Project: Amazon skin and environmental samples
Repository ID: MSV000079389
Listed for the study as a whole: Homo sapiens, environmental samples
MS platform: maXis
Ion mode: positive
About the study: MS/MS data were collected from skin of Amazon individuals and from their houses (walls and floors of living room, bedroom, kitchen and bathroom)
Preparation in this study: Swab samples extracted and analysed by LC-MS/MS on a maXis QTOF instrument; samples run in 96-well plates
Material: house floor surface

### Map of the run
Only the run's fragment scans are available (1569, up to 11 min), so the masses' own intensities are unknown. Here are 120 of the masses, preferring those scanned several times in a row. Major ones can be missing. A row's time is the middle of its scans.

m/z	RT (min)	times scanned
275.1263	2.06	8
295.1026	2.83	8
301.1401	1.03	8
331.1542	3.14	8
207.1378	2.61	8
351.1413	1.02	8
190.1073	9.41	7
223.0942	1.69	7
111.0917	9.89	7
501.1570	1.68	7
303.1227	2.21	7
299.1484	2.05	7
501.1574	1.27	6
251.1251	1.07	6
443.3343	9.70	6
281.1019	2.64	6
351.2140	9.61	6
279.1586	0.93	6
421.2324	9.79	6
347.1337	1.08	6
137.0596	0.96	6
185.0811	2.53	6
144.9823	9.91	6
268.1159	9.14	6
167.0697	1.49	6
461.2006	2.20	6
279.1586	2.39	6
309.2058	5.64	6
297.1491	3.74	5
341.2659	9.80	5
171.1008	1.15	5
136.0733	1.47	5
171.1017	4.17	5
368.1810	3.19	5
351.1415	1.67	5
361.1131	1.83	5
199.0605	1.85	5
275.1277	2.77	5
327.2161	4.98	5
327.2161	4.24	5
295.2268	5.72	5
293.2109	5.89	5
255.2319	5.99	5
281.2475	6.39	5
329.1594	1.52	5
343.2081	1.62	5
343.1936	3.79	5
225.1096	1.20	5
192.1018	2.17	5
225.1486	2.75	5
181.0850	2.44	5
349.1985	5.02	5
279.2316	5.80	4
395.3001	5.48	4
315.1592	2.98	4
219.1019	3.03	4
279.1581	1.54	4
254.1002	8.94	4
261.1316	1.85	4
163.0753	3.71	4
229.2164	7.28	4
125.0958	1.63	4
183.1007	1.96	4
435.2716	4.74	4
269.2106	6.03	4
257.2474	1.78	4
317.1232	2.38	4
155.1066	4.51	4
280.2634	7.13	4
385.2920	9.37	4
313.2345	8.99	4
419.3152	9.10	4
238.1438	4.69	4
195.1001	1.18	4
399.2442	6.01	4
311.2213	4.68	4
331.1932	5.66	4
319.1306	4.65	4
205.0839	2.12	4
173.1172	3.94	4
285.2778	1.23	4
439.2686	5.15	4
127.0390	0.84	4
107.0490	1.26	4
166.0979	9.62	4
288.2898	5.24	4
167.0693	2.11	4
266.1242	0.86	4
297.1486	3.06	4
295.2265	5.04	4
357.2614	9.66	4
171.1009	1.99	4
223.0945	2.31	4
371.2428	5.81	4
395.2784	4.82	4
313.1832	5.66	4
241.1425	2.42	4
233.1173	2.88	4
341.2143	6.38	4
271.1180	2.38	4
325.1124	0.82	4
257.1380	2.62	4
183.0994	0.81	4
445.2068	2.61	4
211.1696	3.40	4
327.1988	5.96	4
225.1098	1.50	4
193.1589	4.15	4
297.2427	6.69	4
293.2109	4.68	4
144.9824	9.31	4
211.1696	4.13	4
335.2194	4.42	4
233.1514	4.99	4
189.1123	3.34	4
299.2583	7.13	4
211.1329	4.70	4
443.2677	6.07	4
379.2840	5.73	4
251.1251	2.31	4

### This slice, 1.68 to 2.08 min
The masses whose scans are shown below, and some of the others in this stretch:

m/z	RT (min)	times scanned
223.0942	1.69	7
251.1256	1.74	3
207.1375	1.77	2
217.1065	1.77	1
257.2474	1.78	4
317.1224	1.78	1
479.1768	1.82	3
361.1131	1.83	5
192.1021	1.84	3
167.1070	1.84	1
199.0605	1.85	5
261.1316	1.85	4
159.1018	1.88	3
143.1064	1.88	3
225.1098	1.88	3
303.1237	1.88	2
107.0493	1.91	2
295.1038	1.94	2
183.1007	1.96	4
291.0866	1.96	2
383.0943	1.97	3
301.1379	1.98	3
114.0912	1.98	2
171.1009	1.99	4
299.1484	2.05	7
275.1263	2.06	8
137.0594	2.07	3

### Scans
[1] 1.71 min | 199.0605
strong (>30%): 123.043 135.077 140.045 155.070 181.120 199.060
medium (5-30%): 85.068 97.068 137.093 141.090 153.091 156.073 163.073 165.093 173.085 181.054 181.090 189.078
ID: The ion is C9H11O5+. Some main peaks are unassigned, so the spectrum may be mixed.

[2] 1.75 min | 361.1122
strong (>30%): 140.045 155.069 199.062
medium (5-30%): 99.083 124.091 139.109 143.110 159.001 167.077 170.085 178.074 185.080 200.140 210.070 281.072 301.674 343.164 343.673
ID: Ion formula probably C15H21O10+. A better scan would help confirm this. Some main peaks are unassigned, so the spectrum may be mixed.

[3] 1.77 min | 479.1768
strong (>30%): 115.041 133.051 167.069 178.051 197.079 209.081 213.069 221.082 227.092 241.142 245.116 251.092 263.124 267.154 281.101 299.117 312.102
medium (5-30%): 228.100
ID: Tentatively Kelampayoside A, COc1cc(OC2OC(COC3OCC(O)(CO)C3O)C(O)C(O)C2O)cc(OC)c1OC or a related isomer (C20H30O13, [M+H]+).

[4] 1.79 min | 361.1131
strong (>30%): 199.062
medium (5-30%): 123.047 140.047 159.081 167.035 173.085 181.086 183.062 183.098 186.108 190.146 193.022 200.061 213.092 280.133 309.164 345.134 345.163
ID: Ion formula probably C15H21O10+. Some main peaks are unassigned, so the spectrum may be mixed.

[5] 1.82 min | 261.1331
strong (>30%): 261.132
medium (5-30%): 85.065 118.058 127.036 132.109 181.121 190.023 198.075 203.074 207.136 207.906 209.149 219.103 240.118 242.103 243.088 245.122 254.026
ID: No formula scored well. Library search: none.

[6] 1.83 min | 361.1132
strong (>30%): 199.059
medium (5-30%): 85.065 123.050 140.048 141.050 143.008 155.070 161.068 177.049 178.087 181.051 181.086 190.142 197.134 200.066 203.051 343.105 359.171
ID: Ion formula probably C15H21O10+. Confidence 0.60.
Structure candidates for C15H20O10 [M+H]+, most likely first:
- 10% Glucosyringic acid, COc1cc(C(=O)O)cc(OC)c1OC1OC(CO)C(O)C(O)C1O
- 5% Benzoic acid + 1O, 2MeO, O-Hex, COc1cc(C(=O)OC2OC(CO)C(O)C(O)C2O)cc(OC)c1O
- 5% 6'-Methoxypolygoacetophenoside, COc1cc(O)c(OC2OC(CO)C(O)C(O)C2O)c(O)c1C(C)=O
- 3% COc1cc(C(=O)OC2OC(CO)C(O)C(O)C2O)cc(O)c1OC
- 77% something else
Annotated peaks:
- 199.059 = C9H11O5+
- 181.086 = C10H13O3+
- 155.070 = C8H11O3+
- 140.048 = C7H8O3+•
- 85.065 = C5H9O+

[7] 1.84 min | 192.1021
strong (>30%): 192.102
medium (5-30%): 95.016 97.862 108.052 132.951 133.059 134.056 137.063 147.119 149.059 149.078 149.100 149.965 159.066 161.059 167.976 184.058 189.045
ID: Ion formula probably C11H14NO2+. Some main peaks are unassigned, so the spectrum may be mixed.

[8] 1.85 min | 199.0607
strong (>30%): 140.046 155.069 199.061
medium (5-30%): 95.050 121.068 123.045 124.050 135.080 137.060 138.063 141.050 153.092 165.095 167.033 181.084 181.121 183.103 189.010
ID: The ion is C9H11O5+.

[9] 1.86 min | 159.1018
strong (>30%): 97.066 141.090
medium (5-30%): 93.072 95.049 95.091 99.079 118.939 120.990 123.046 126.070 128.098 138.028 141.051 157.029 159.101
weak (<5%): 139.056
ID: The ion is C8H15O3+. A better scan would help confirm this.

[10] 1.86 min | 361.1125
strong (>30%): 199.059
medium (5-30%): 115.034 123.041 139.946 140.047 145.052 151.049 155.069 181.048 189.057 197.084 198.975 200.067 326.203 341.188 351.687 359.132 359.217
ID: C15H21O10+; most likely C15H20O10 as [M+H]+. No structure assigned. Confidence 0.79.
Structure candidates for C15H20O10 [M+H]+, most likely first:
- 9% 6'-Methoxypolygoacetophenoside, COc1cc(O)c(OC2OC(CO)C(O)C(O)C2O)c(O)c1C(C)=O
- 7% COc1cc(C(=O)OCC2OC(O)C(O)C(O)C2O)cc(OC)c1O
- 5% Glucosyringic acid, COc1cc(C(=O)O)cc(OC)c1OC1OC(CO)C(O)C(O)C1O
- 5% COc1cc(C(=O)OC2OC(CO)C(O)C(O)C2O)cc(O)c1OC
- 3% COc1c(OC2OC(CO)C(O)C(O)C2O)cc(O)c(C(C)=O)c1O (in silico)
- 71% something else
Annotated peaks:
- 200.067 = C9H12O5+•
- 199.059 = C9H11O5+
- 140.047 = C7H8O3+•

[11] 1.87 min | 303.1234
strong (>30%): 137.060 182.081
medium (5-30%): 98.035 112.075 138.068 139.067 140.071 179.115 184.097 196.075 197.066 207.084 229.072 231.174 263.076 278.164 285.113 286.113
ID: Ion formula probably C17H19O5+. Some main peaks are unassigned, so the spectrum may be mixed.

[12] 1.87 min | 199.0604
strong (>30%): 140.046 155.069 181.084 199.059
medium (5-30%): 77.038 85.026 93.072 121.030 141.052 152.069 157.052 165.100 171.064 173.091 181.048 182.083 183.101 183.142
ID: The ion is C9H11O5+.

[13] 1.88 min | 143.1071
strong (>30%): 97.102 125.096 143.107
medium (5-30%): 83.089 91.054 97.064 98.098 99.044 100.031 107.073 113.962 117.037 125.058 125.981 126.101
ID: C8H15O2+; most likely C8H14O2 as [M+H]+. No structure assigned. Confidence 0.89.
Structure candidates for C8H14O2 [M+H]+, most likely first:
- 17% CCCC1CCCC(=O)O1
- 5% Cyclohexylacetic acid, O=C(O)CC1CCCCC1
- 4% gamma-Octanolactone, CCCCC1CCC(=O)O1
- 74% something else
Annotated peaks:
- 143.107 = C8H15O2+ precursor
- 125.096 = C8H13O+
- 99.044 = C5H7O2+
- 97.102 = C7H13+
- 97.064 = C6H9O+
- 91.054 = C7H7+

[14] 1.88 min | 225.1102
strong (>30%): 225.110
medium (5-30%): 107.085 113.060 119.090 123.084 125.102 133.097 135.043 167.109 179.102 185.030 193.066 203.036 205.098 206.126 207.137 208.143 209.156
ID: Ion formula probably C10H18NaO4+. A better scan would help confirm this. Some main peaks are unassigned, so the spectrum may be mixed.

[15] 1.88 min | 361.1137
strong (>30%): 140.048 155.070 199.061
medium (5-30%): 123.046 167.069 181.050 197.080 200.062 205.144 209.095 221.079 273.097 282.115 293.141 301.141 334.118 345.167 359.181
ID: C15H21O10+; most likely C15H20O10 as [M+H]+. No structure assigned. Confidence 0.79.
Structure candidates for C15H20O10 [M+H]+, most likely first:
- 6% 6'-Methoxypolygoacetophenoside, COc1cc(O)c(OC2OC(CO)C(O)C(O)C2O)c(O)c1C(C)=O
- 5% COc1cc(C(=O)OC2C(O)OC(CO)C(O)C2O)cc(OC)c1O
- 5% Benzoic acid + 1O, 2MeO, O-Hex, COc1cc(C(=O)OC2OC(CO)C(O)C(O)C2O)cc(OC)c1O
- 5% COc1cc(C(=O)OC2OC(CO)C(O)C(O)C2O)cc(O)c1OC
- 79% something else
Annotated peaks:
- 273.097 = C12H17O7+
- 221.079 = C12H13O4+
- 199.061 = C9H11O5+
- 197.080 = C10H13O4+
- 181.050 = C9H9O4+
- 155.070 = C8H11O3+

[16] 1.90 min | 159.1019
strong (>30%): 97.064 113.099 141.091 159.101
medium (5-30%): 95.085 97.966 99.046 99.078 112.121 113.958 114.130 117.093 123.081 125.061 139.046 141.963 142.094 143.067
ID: The ion is C8H15O3+.

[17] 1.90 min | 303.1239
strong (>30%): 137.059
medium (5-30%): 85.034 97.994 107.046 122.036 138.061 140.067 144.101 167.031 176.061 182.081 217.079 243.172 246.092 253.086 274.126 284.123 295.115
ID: Ion formula probably C17H19O5+. Confidence 0.81.
Structure candidates for C17H18O5 [M+H]+, most likely first:
- 4% 1,3-bis(4-hydroxy-3-methoxyphenyl)propan-2-one, COc1cc(CC(=O)Cc2ccc(O)c(OC)c2)ccc1O
- 3% 1,3-bis(2-hydroxy-4-methoxyphenyl)propan-2-one, COc1ccc(CC(=O)Cc2ccc(OC)cc2O)c(O)c1
- 3% 1,3-bis(2-hydroxy-4-methoxyphenyl)propan-1-one, COc1ccc(CCC(=O)c2ccc(OC)cc2O)c(O)c1
- 90% something else
Annotated peaks:
- 253.086 = C16H13O3+
- 137.059 = C8H9O2+
- 122.036 = C7H6O2+•

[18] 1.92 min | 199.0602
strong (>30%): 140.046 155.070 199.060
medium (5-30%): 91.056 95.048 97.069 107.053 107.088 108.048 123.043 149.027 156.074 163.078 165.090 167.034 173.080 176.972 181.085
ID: C9H11O5+; most likely C9H10O5 as [M+H]+. No structure assigned.

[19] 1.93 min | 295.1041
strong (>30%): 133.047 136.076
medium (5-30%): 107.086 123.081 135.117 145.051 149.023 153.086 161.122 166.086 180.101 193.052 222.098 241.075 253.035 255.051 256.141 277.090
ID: Small ions: 136.076 C8H10NO+, 123.081 C8H11O+, 107.086 C8H11+. Possible markers: 136.076 (tyrosine immonium). Ranked ion formulas (unconfirmed): C12H15N4O5+, score 0.37. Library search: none.

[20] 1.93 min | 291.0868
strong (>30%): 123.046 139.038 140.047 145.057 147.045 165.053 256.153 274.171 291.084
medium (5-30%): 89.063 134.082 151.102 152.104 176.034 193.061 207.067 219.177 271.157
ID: C15H15O6+; most likely C15H14O6 as [M+H]+. No structure assigned. Some main peaks are unassigned, so the spectrum may be mixed.

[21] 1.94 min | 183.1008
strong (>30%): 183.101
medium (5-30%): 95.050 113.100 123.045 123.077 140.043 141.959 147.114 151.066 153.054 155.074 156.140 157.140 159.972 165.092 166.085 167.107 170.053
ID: The ion is C10H15O3+. A better scan would help confirm this.

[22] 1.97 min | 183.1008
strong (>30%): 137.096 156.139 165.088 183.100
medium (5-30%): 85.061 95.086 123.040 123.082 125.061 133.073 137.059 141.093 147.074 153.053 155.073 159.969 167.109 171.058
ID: The ion is C10H15O3+. A better scan would help confirm this.

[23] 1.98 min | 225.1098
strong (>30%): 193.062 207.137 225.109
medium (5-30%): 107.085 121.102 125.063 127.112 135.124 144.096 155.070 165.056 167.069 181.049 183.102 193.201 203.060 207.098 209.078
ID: Ion formula probably C10H18NaO4+. A better scan would help confirm this. Some main peaks are unassigned, so the spectrum may be mixed.

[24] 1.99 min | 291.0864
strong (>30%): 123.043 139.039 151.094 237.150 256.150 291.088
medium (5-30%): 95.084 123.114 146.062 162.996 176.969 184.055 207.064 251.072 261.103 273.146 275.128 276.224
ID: C15H15O6+; most likely C15H14O6 as [M+H]+. No structure assigned. Some main peaks are unassigned, so the spectrum may be mixed.

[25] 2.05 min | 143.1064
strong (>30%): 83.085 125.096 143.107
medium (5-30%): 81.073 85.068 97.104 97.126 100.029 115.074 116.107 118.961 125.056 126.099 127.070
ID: C8H15O2+; most likely C8H14O2 as [M+H]+. No structure assigned.

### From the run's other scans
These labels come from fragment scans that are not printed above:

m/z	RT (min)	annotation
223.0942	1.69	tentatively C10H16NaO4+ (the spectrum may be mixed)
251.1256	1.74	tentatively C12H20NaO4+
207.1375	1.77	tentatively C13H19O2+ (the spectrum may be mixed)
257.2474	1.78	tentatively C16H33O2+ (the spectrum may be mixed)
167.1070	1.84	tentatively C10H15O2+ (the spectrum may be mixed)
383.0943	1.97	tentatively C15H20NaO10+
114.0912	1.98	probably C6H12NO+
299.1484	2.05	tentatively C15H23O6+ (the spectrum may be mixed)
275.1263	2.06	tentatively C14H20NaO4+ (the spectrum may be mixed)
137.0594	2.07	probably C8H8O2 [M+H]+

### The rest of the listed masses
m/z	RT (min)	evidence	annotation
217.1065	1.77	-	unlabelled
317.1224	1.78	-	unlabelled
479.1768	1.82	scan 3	tentatively Kelampayoside A or an isomer, C20H30O13 [M+H]+
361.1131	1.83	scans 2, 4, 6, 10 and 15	probably C15H20O10 [M+H]+
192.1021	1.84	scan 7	tentatively C11H14NO2+ (the spectrum may be mixed)
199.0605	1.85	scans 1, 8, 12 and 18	probably C9H10O5 [M+H]+
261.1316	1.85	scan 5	unlabelled
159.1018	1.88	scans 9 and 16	probably C8H15O3+
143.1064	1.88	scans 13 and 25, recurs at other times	probably C8H14O2 [M+H]+ (perhaps background, or a peak's tail)
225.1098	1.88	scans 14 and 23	tentatively C10H18NaO4+ (the spectrum may be mixed)
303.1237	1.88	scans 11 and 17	tentatively C17H19O5+ (the spectrum may be mixed)
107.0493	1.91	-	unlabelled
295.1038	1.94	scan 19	unlabelled
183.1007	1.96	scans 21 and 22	probably C10H15O3+
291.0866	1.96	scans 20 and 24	probably C15H14O6 [M+H]+ (the spectrum may be mixed)
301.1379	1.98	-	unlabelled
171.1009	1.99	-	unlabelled